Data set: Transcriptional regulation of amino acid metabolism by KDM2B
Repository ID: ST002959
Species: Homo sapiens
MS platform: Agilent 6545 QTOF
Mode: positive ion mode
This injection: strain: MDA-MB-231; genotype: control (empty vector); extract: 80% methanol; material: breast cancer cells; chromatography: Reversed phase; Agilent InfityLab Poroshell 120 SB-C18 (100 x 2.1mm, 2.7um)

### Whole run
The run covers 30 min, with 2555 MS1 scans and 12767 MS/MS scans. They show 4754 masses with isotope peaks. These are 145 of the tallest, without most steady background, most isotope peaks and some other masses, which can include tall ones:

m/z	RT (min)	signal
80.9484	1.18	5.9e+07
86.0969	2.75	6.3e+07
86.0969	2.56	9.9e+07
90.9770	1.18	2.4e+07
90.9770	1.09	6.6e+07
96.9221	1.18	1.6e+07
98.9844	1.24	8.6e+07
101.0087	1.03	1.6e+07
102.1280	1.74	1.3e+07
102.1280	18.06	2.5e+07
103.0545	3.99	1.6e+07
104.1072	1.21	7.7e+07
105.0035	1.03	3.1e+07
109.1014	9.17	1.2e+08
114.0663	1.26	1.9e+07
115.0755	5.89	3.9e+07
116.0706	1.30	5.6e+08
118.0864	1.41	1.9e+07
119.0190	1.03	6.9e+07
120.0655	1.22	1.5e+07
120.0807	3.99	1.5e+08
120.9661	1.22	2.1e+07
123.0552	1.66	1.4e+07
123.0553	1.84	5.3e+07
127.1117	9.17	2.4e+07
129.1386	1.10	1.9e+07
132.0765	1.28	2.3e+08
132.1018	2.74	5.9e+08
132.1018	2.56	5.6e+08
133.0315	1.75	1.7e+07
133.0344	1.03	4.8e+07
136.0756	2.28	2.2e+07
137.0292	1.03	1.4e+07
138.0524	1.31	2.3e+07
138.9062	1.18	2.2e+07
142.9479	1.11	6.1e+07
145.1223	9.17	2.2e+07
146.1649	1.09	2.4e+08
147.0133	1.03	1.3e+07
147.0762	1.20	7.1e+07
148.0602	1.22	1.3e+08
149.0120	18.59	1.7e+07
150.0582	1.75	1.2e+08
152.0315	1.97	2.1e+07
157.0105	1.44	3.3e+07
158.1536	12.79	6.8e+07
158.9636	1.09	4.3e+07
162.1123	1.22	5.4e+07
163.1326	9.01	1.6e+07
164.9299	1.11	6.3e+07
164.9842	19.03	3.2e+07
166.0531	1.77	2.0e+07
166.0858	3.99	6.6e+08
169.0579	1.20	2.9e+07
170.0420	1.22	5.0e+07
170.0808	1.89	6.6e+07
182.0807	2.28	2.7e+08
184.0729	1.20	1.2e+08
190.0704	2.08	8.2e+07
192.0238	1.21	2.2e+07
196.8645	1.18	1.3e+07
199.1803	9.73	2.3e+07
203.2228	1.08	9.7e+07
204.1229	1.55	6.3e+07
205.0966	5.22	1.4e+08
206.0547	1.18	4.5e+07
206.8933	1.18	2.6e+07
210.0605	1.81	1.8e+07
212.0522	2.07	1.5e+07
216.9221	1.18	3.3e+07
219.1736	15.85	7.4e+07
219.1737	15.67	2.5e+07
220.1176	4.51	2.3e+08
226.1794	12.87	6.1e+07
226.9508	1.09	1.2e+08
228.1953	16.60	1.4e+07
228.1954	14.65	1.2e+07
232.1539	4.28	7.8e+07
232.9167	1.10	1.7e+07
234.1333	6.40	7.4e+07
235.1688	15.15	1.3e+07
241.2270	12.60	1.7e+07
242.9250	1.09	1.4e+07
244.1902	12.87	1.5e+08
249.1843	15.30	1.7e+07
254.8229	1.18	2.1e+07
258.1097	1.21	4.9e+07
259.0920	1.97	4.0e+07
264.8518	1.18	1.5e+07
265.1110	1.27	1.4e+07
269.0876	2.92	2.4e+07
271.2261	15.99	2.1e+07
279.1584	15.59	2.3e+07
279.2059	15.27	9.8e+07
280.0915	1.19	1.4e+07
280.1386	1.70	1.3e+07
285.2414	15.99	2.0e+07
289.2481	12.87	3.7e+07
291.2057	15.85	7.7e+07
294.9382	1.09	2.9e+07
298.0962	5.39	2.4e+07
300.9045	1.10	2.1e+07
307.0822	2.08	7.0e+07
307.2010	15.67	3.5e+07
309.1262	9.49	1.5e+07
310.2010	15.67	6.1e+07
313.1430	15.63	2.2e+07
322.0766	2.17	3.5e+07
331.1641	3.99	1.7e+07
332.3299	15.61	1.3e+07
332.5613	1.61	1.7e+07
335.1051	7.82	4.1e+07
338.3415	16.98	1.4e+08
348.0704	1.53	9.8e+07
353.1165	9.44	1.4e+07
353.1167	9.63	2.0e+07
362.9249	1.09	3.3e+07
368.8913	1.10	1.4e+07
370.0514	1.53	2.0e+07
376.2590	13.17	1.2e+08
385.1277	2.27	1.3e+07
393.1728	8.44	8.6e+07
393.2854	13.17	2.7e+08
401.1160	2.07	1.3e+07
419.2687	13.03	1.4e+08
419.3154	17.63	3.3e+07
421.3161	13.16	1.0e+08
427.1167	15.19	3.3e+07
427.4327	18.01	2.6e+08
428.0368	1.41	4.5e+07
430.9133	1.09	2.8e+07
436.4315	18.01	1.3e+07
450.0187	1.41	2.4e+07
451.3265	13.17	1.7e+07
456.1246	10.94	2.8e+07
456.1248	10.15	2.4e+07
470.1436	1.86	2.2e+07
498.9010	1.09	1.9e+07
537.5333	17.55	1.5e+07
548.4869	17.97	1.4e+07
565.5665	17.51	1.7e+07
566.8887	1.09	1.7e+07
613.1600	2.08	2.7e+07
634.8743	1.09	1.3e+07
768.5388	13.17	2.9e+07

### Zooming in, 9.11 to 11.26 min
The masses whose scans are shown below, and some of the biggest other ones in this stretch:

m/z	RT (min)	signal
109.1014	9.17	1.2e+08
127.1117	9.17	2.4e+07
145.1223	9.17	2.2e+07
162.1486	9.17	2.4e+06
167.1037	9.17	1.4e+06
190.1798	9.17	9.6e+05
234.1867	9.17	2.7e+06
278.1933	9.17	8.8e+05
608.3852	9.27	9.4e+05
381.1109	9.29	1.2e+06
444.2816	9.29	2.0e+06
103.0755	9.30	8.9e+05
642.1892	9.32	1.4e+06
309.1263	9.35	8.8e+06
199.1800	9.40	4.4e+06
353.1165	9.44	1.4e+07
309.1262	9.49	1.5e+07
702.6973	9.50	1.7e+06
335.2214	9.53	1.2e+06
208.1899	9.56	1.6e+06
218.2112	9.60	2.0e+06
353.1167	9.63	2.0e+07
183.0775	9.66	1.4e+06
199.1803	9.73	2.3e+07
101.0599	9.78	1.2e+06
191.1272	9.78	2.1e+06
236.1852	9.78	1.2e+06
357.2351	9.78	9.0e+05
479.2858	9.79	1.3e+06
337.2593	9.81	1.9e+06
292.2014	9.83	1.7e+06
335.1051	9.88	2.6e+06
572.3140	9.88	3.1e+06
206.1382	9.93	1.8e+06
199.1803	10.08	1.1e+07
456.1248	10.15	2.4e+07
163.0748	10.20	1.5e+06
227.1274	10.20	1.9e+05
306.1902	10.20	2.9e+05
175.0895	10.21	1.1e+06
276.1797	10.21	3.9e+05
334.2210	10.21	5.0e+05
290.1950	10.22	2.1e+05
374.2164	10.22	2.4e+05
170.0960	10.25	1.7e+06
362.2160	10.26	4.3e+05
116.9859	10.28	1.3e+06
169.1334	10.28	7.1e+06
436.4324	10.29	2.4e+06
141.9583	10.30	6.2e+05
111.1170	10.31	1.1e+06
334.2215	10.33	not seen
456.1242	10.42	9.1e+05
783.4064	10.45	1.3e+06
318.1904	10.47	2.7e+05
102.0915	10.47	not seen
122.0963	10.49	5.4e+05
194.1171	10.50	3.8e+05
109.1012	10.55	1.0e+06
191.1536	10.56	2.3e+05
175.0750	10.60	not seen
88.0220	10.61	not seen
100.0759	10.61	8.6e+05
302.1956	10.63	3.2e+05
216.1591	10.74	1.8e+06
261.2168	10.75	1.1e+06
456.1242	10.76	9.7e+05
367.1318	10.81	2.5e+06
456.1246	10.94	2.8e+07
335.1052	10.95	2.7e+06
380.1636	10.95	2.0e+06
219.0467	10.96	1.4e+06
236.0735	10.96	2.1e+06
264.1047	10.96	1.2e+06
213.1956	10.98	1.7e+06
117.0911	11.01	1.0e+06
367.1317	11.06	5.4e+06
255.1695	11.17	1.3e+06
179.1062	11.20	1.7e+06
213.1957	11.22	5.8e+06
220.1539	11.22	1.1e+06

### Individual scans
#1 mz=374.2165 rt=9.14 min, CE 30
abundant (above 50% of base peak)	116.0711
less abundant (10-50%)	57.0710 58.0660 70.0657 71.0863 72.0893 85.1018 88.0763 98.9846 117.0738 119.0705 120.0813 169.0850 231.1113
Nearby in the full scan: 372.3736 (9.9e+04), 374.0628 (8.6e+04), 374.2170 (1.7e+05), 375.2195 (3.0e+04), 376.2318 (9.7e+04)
Ion formula probably C18H32NO7+.
Assigned peaks:
120.0813 C8H10N+
119.0705 C5H11O3+
116.0711 C5H10NO2+
88.0763 C4H10NO+
85.1018 C6H13+
71.0863 C5H11+
70.0657 C4H8N+
58.0660 C3H8N+
57.0710 C4H9+

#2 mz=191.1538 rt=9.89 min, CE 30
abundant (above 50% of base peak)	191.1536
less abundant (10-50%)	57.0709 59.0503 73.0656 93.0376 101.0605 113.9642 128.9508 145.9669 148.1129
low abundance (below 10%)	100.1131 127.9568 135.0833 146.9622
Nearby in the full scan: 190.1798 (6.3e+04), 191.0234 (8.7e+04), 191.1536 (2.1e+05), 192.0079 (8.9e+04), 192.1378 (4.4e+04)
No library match. Formula: undetermined. By mass alone: 148.1129 C10H14N+.

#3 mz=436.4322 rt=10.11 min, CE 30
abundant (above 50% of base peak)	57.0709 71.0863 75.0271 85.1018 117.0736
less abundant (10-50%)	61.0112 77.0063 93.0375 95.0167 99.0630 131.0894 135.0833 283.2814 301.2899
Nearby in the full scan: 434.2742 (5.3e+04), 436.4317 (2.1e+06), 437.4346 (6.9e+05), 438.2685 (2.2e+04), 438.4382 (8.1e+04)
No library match. Formula: undetermined. By mass alone: 85.1018 C6H13+, 71.0863 C5H11+.

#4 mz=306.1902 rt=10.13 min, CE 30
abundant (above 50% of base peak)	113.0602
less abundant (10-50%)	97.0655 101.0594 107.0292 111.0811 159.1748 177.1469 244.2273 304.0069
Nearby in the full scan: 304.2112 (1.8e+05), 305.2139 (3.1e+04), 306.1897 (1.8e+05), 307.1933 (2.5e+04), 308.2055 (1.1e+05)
Ion formula probably C14H28NO6+.
Assigned peaks:
159.1748 C10H23O+
113.0602 C6H9O2+
111.0811 C7H11O+
101.0594 C5H9O2+
97.0655 C6H9O+

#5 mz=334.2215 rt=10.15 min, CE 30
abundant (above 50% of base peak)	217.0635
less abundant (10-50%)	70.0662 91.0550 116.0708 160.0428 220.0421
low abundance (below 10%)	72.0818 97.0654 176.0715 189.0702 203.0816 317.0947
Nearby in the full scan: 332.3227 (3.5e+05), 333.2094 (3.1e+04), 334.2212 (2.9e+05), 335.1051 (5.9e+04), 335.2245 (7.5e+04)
Composition C16H32NO6+; not identified further. A better scan would help confirm this. Much of the strong signal is not assigned to this ion.

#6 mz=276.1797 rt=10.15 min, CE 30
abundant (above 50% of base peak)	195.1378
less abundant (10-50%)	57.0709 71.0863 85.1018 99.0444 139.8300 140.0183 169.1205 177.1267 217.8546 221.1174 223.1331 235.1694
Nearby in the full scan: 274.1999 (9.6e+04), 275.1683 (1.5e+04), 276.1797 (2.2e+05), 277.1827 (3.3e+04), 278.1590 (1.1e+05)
Ion formula probably C13H26NO5+.
Assigned peaks:
223.1331 C13H19O3+ (2 H2O + NH3 lost)
195.1378 C12H19O2+
99.0444 C5H7O2+
85.1018 C6H13+
71.0863 C5H11+
57.0709 C4H9+

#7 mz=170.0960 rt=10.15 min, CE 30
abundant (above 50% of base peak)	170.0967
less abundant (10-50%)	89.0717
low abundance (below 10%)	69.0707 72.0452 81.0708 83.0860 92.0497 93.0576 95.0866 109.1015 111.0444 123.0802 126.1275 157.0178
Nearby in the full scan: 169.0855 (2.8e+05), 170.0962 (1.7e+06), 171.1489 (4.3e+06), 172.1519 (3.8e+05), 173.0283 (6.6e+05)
Composition C12H12N+; not identified further.

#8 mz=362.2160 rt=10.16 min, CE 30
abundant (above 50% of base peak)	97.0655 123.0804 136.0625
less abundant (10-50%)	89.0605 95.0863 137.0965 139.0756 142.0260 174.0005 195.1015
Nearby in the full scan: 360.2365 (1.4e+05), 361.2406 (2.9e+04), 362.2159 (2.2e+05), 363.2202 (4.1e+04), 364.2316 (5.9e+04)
[M+NH4]+ of C17H28O7; best candidate, uncertain: Monic acid A, CC(=CC(=O)O)CC1OCC(CC2OC2C(C)C(C)O)C(O)C1O.
Assigned peaks:
195.1015 C11H15O3+
142.0260 C6H6O4+•
139.0756 C8H11O2+
137.0965 C9H13O+
123.0804 C8H11O+
97.0655 C6H9O+
95.0863 C7H11+
89.0605 C4H9O2+
Structure candidates for C17H28O7 [M+NH4]+, most likely first:
Monic acid A, CC(=CC(=O)O)CC1OCC(CC2OC2C(C)C(C)O)C(O)C1O 0.57
something else 0.43

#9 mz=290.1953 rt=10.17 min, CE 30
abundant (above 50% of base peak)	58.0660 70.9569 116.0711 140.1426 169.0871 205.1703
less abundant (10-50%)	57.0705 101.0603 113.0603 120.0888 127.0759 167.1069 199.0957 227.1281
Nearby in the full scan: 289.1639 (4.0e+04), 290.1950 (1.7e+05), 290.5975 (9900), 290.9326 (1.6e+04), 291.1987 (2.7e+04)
Ion formula probably C14H28NO5+. A better scan would help confirm this.

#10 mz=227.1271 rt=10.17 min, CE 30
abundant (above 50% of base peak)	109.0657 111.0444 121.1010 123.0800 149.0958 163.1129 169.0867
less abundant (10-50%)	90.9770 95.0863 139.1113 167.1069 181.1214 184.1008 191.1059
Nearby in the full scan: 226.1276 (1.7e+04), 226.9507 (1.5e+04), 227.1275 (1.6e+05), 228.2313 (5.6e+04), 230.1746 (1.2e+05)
Elutes with scan 9, whose fragments include this mass, so it may be a piece broken off in the ion source. From this scan alone: Likely formula C12H18O4 ([M+H]+, ion C12H19O4+).
Assigned peaks:
169.0867 C9H13O3+ (C3H6O lost)
167.1069 C10H15O2+ (C2H4O2 lost)
163.1129 C11H15O+ (CH2O2 + H2O lost)
149.0958 C10H13O+ (C2H6O3 lost)
139.1113 C9H15O+ (C3H4O3 lost)
123.0800 C8H11O+
121.1010 C9H13+
111.0444 C6H7O2+
109.0657 C7H9O+
95.0863 C7H11+

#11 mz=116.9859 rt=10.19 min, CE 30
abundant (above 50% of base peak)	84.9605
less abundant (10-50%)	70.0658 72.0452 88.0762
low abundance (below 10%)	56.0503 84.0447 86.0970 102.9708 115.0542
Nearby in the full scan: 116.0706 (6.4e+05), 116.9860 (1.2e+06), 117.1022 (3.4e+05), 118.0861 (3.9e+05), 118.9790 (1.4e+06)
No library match. Formula: undetermined. Losses from the precursor: CH4O to 84.9605.

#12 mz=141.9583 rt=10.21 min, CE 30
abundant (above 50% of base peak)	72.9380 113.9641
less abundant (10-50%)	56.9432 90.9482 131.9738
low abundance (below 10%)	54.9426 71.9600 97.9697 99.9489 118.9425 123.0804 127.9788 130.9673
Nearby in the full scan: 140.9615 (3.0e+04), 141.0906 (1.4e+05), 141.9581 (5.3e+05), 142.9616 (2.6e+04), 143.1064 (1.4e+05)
Reads as inorganic or metal-containing ion.

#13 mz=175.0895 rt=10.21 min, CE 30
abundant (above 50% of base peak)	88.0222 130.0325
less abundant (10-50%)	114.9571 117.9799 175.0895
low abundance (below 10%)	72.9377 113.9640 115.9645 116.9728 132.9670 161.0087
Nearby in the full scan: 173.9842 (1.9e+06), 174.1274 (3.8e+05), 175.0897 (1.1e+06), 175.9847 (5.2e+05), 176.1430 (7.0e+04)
Likely formula C7H14N2OS ([M+H]+, ion C7H15N2OS+).
Assigned peaks:
175.0895 C7H15N2OS+ (precursor)
130.0325 C5H8NOS+ (C2H7N lost)
88.0222 C3H6NS+ (C4H9NO lost)
Structure candidates for C7H14N2OS [M+H]+, most likely first:
N,N-dimethylmorpholine-4-carbothioamide, CN(C)C(=S)N1CCOCC1 0.37
something else 0.63

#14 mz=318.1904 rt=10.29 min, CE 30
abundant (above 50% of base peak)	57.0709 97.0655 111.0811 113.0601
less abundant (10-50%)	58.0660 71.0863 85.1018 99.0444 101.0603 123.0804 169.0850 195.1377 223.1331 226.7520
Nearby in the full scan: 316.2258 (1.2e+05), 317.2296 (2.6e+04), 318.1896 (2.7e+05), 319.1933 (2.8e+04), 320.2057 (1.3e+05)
Composition C15H28NO6+; not identified further.
Assigned peaks:
223.1331 C13H19O3+
195.1377 C12H19O2+
123.0804 C8H11O+
113.0601 C6H9O2+
111.0811 C7H11O+
101.0603 C5H9O2+
99.0444 C5H7O2+
97.0655 C6H9O+
85.1018 C6H13+
71.0863 C5H11+
57.0709 C4H9+

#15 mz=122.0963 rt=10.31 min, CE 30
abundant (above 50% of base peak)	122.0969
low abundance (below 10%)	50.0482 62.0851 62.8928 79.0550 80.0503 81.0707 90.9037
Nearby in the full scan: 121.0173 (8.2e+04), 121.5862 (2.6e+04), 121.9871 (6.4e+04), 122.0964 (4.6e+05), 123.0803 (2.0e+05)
Composition C8H12N+; not identified further.
Assigned peaks:
122.0969 C8H12N+ (precursor)
81.0707 C6H9+ (C2H3N lost)
80.0503 C5H6N+ (C3H6 lost)
79.0550 C6H7+ (C2H5N lost)

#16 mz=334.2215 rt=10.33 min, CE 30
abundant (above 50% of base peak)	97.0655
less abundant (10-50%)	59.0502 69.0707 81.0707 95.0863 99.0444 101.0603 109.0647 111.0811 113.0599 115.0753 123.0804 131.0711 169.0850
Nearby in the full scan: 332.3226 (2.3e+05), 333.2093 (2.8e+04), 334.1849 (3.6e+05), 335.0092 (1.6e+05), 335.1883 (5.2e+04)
Likely formula C16H28O6 ([M+NH4]+, ion C16H32NO6+).
Assigned peaks:
131.0711 C6H11O3+
123.0804 C8H11O+
115.0753 C6H11O2+
113.0599 C6H9O2+
111.0811 C7H11O+
109.0647 C7H9O+
101.0603 C5H9O2+
99.0444 C5H7O2+
97.0655 C6H9O+
95.0863 C7H11+
81.0707 C6H9+
69.0707 C5H9+
59.0502 C3H7O+

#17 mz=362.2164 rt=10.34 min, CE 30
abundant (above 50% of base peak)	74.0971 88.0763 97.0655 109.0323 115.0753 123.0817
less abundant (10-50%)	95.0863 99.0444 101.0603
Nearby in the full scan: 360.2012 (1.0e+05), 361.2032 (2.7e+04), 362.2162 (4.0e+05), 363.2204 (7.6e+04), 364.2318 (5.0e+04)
Ion formula probably C17H32NO7+.
Assigned peaks:
123.0817 C8H11O+
115.0753 C6H11O2+
101.0603 C5H9O2+
99.0444 C5H7O2+
97.0655 C6H9O+
95.0863 C7H11+

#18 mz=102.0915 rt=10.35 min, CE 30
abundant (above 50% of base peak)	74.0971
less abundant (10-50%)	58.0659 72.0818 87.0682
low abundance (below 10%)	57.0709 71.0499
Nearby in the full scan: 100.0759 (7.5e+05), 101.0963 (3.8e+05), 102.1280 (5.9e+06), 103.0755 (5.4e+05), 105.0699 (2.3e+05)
Composition C5H12NO+; not identified further.
Assigned peaks:
74.0971 C4H12N+ (CO lost)
72.0818 C4H10N+ (CH2O lost)
71.0499 C4H7O+ (CH5N lost)
58.0659 C3H8N+ (C2H4O lost)
57.0709 C4H9+ (CH3NO lost)

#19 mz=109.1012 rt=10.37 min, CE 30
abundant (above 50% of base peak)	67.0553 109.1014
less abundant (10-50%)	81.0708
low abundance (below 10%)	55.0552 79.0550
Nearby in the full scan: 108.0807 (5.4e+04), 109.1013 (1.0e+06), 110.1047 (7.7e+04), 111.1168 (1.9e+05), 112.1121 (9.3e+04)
Composition C8H13+; not identified further.
Assigned peaks:
109.1014 C8H13+ (precursor)
81.0708 C6H9+ (C2H4 lost)
79.0550 C6H7+ (C2H6 lost)
67.0553 C5H7+ (C3H6 lost)
55.0552 C4H7+ (C4H6 lost)

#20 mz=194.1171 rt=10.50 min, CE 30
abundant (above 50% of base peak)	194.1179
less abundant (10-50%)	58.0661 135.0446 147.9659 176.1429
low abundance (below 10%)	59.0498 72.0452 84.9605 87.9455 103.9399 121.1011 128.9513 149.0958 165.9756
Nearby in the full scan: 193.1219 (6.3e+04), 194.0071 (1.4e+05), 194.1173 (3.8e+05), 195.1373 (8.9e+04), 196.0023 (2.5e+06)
Likely formula C11H15NO2 ([M+H]+, ion C11H16NO2+).

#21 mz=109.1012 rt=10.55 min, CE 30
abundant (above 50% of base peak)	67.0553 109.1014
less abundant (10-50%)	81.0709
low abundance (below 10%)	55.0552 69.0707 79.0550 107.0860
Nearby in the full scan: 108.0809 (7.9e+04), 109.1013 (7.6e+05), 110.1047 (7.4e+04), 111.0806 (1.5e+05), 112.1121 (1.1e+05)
Composition C8H13+; not identified further.
Assigned peaks:
109.1014 C8H13+ (precursor)
81.0709 C6H9+ (C2H4 lost)
79.0550 C6H7+ (C2H6 lost)
69.0707 C5H9+ (C3H4 lost)
67.0553 C5H7+ (C3H6 lost)
55.0552 C4H7+ (C4H6 lost)

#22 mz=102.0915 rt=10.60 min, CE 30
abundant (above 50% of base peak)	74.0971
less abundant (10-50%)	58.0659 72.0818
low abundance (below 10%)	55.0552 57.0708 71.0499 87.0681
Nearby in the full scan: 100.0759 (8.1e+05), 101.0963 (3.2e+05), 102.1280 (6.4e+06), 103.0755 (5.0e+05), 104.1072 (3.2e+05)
Composition C5H12NO+; not identified further.
Assigned peaks:
74.0971 C4H12N+ (CO lost)
72.0818 C4H10N+ (CH2O lost)
71.0499 C4H7O+ (CH5N lost)
58.0659 C3H8N+ (C2H4O lost)
57.0708 C4H9+ (CH3NO lost)
55.0552 C4H7+ (CH5NO lost)

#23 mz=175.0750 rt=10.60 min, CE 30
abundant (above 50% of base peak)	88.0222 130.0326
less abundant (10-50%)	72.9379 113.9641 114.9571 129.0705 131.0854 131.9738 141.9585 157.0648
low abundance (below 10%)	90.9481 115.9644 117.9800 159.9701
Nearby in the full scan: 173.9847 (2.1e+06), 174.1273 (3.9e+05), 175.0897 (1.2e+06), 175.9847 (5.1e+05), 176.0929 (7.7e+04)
Likely formula C11H10O2 ([M+H]+, ion C11H11O2+). Much of the strong signal is not assigned to this ion.

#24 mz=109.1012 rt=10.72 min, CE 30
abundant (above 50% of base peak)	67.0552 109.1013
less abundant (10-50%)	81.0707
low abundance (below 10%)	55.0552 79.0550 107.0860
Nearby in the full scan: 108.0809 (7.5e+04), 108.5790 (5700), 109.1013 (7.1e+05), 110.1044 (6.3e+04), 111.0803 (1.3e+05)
Composition C8H13+; not identified further.
Assigned peaks:
109.1013 C8H13+ (precursor)
81.0707 C6H9+ (C2H4 lost)
79.0550 C6H7+ (C2H6 lost)
67.0552 C5H7+ (C3H6 lost)
55.0552 C4H7+ (C4H6 lost)

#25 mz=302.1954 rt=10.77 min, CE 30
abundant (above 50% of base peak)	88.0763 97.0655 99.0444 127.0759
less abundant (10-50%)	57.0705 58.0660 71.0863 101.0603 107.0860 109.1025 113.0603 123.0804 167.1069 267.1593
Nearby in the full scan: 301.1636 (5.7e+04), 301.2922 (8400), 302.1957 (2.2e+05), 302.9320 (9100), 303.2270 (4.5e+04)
Composition C15H28NO5+; not identified further.
Assigned peaks:
267.1593 C15H23O4+ (H2O + NH3 lost)
167.1069 C10H15O2+
127.0759 C7H11O2+
123.0804 C8H11O+
113.0603 C6H9O2+
109.1025 C8H13+
107.0860 C8H11+
101.0603 C5H9O2+
99.0444 C5H7O2+
97.0655 C6H9O+
71.0863 C5H11+
57.0705 C4H9+

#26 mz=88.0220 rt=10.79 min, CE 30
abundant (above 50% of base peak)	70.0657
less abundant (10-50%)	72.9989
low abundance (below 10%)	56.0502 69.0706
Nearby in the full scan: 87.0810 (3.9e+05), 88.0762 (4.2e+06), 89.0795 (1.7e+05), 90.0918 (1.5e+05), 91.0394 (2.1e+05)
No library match. Formula: undetermined.

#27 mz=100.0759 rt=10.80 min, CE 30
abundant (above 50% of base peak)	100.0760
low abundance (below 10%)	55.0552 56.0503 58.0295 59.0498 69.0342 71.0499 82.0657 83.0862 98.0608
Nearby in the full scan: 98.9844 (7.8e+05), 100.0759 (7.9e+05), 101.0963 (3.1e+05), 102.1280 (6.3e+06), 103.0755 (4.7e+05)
Ion formula probably C5H10NO+.
Assigned peaks:
100.0760 C5H10NO+ (precursor)
82.0657 C5H8N+ (H2O lost)
71.0499 C4H7O+ (CH3N lost)
69.0342 C4H5O+ (CH5N lost)
59.0498 C3H7O+ (C2H3N lost)
58.0295 C2H4NO+ (C3H6 lost)
56.0503 C3H6N+ (C2H4O lost)
55.0552 C4H7+ (CH3NO lost)

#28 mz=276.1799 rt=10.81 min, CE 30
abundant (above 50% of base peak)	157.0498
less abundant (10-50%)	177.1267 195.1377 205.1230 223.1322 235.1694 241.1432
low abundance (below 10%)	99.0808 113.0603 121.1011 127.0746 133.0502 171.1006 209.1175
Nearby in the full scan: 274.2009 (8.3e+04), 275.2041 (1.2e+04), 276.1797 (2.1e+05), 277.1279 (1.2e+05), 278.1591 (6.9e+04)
Composition C13H26NO5+; not identified further. A better scan would help confirm this.

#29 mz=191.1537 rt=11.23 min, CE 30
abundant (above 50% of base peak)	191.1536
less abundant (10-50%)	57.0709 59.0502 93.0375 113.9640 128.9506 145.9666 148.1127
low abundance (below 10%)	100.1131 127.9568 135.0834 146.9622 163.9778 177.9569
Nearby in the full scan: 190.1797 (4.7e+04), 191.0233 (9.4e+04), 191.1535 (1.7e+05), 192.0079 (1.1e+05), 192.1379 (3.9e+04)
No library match. Formula: undetermined. By mass alone: 148.1127 C10H14N+.

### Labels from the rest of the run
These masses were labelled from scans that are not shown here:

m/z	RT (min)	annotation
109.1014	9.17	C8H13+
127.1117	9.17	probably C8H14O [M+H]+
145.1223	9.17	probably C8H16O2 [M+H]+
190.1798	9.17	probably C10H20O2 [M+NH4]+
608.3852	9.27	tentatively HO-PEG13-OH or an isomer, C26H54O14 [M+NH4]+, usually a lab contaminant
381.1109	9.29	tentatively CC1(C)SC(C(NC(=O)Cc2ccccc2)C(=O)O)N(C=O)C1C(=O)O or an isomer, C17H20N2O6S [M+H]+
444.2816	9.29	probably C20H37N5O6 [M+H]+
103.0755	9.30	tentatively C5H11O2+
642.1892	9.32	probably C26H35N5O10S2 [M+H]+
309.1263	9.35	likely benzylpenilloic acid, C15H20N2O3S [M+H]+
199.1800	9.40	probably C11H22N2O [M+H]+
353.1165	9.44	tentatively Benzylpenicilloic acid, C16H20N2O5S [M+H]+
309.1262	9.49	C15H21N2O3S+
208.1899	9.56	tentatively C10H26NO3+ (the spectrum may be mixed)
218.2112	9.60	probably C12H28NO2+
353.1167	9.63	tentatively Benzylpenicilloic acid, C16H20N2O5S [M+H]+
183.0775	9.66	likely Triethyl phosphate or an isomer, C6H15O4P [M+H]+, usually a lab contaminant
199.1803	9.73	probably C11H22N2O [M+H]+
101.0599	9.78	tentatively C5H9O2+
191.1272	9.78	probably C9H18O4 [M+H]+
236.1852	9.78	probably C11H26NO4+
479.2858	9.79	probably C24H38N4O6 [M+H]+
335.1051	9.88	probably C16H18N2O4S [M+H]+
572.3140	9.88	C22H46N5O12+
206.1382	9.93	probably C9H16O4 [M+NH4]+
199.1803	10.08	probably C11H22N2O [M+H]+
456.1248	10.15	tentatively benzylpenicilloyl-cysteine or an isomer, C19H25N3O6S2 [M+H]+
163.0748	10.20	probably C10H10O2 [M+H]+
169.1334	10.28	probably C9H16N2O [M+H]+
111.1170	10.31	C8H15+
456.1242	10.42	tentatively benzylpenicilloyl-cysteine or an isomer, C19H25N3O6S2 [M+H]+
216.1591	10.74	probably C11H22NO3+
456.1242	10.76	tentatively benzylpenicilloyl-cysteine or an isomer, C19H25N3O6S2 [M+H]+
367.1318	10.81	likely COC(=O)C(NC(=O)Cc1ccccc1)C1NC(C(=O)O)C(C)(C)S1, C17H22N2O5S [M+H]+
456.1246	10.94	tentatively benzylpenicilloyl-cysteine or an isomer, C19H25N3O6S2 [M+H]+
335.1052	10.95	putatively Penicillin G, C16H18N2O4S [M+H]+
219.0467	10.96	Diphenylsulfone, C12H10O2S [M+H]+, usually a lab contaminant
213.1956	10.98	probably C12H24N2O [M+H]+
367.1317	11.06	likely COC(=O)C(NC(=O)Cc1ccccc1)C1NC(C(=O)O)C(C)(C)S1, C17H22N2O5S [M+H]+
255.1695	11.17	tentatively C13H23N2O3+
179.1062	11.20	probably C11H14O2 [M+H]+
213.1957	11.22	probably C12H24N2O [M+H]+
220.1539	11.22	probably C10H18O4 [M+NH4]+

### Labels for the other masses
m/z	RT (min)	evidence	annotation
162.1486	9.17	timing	probably [M+NH4]+ of the molecule that gives 145.1223 (C8H16O2)
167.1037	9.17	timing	probably [M+Na]+ of the molecule that gives 145.1223 (C8H16O2)
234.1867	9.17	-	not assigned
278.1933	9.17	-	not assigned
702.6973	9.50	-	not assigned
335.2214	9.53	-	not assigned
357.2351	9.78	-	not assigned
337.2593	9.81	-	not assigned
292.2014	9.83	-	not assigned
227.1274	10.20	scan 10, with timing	C12H19O4+, probably an in-source fragment of the molecule that gives 290.1950 (tentatively C14H28NO5+)
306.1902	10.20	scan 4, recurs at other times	tentatively C14H28NO6+ (perhaps background, or a peak's tail)
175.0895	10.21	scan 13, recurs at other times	probably C7H14N2OS [M+H]+ (perhaps background, or a peak's tail)
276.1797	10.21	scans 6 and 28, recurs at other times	tentatively C13H26NO5+ (perhaps background, or a peak's tail)
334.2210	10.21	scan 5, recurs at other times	probably C16H32NO6+ (the spectrum may be mixed) (perhaps background, or a peak's tail)
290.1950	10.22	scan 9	tentatively C14H28NO5+
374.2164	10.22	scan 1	tentatively C18H32NO7+
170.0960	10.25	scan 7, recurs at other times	probably C12H12N+ (perhaps background, or a peak's tail)
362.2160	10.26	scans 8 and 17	tentatively Monic acid A, C17H28O7 [M+NH4]+
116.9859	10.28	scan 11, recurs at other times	not assigned (perhaps background, or a peak's tail)
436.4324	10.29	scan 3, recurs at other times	not assigned (perhaps background, or a peak's tail)
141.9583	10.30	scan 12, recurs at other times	probably an inorganic or metal-containing ion (perhaps background, or a peak's tail)
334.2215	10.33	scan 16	probably C16H28O6 [M+NH4]+ (not in the survey scan, so doubtful)
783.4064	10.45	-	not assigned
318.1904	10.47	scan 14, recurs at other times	C15H28NO6+ (perhaps background, or a peak's tail)
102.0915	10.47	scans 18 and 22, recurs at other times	C5H12NO+ (not in the survey scan, so doubtful) (perhaps background, or a peak's tail)
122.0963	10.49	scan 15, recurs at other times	C8H12N+ (perhaps background, or a peak's tail)
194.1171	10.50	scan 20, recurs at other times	probably C11H15NO2 [M+H]+ (perhaps background, or a peak's tail)
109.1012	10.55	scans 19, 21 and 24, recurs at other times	C8H13+ (perhaps background, or a peak's tail)
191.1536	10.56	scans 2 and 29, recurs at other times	not assigned (perhaps background, or a peak's tail)
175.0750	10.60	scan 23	probably C11H10O2 [M+H]+ (the spectrum may be mixed) (not in the survey scan, so doubtful)
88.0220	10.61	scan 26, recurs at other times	not assigned (perhaps background, or a peak's tail)
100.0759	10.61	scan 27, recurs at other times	tentatively C5H10NO+ (perhaps background, or a peak's tail)
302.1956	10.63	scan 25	C15H28NO5+
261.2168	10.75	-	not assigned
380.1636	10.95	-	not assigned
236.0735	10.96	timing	probably [M+NH4]+ of the molecule that gives 219.0467 (Diphenylsulfone), usually a lab contaminant
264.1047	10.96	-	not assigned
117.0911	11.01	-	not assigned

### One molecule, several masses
- At 9.17 min, 3 masses probably come from one molecule, C8H16O2: 145.1223 [M+H]+, 167.1037 [M+Na]+ and 162.1486 [M+NH4]+.
- At 10.96 min, 2 masses probably come from one molecule, Diphenylsulfone (C12H10O2S), usually a lab contaminant: 219.0467 [M+H]+ and 236.0735 [M+NH4]+.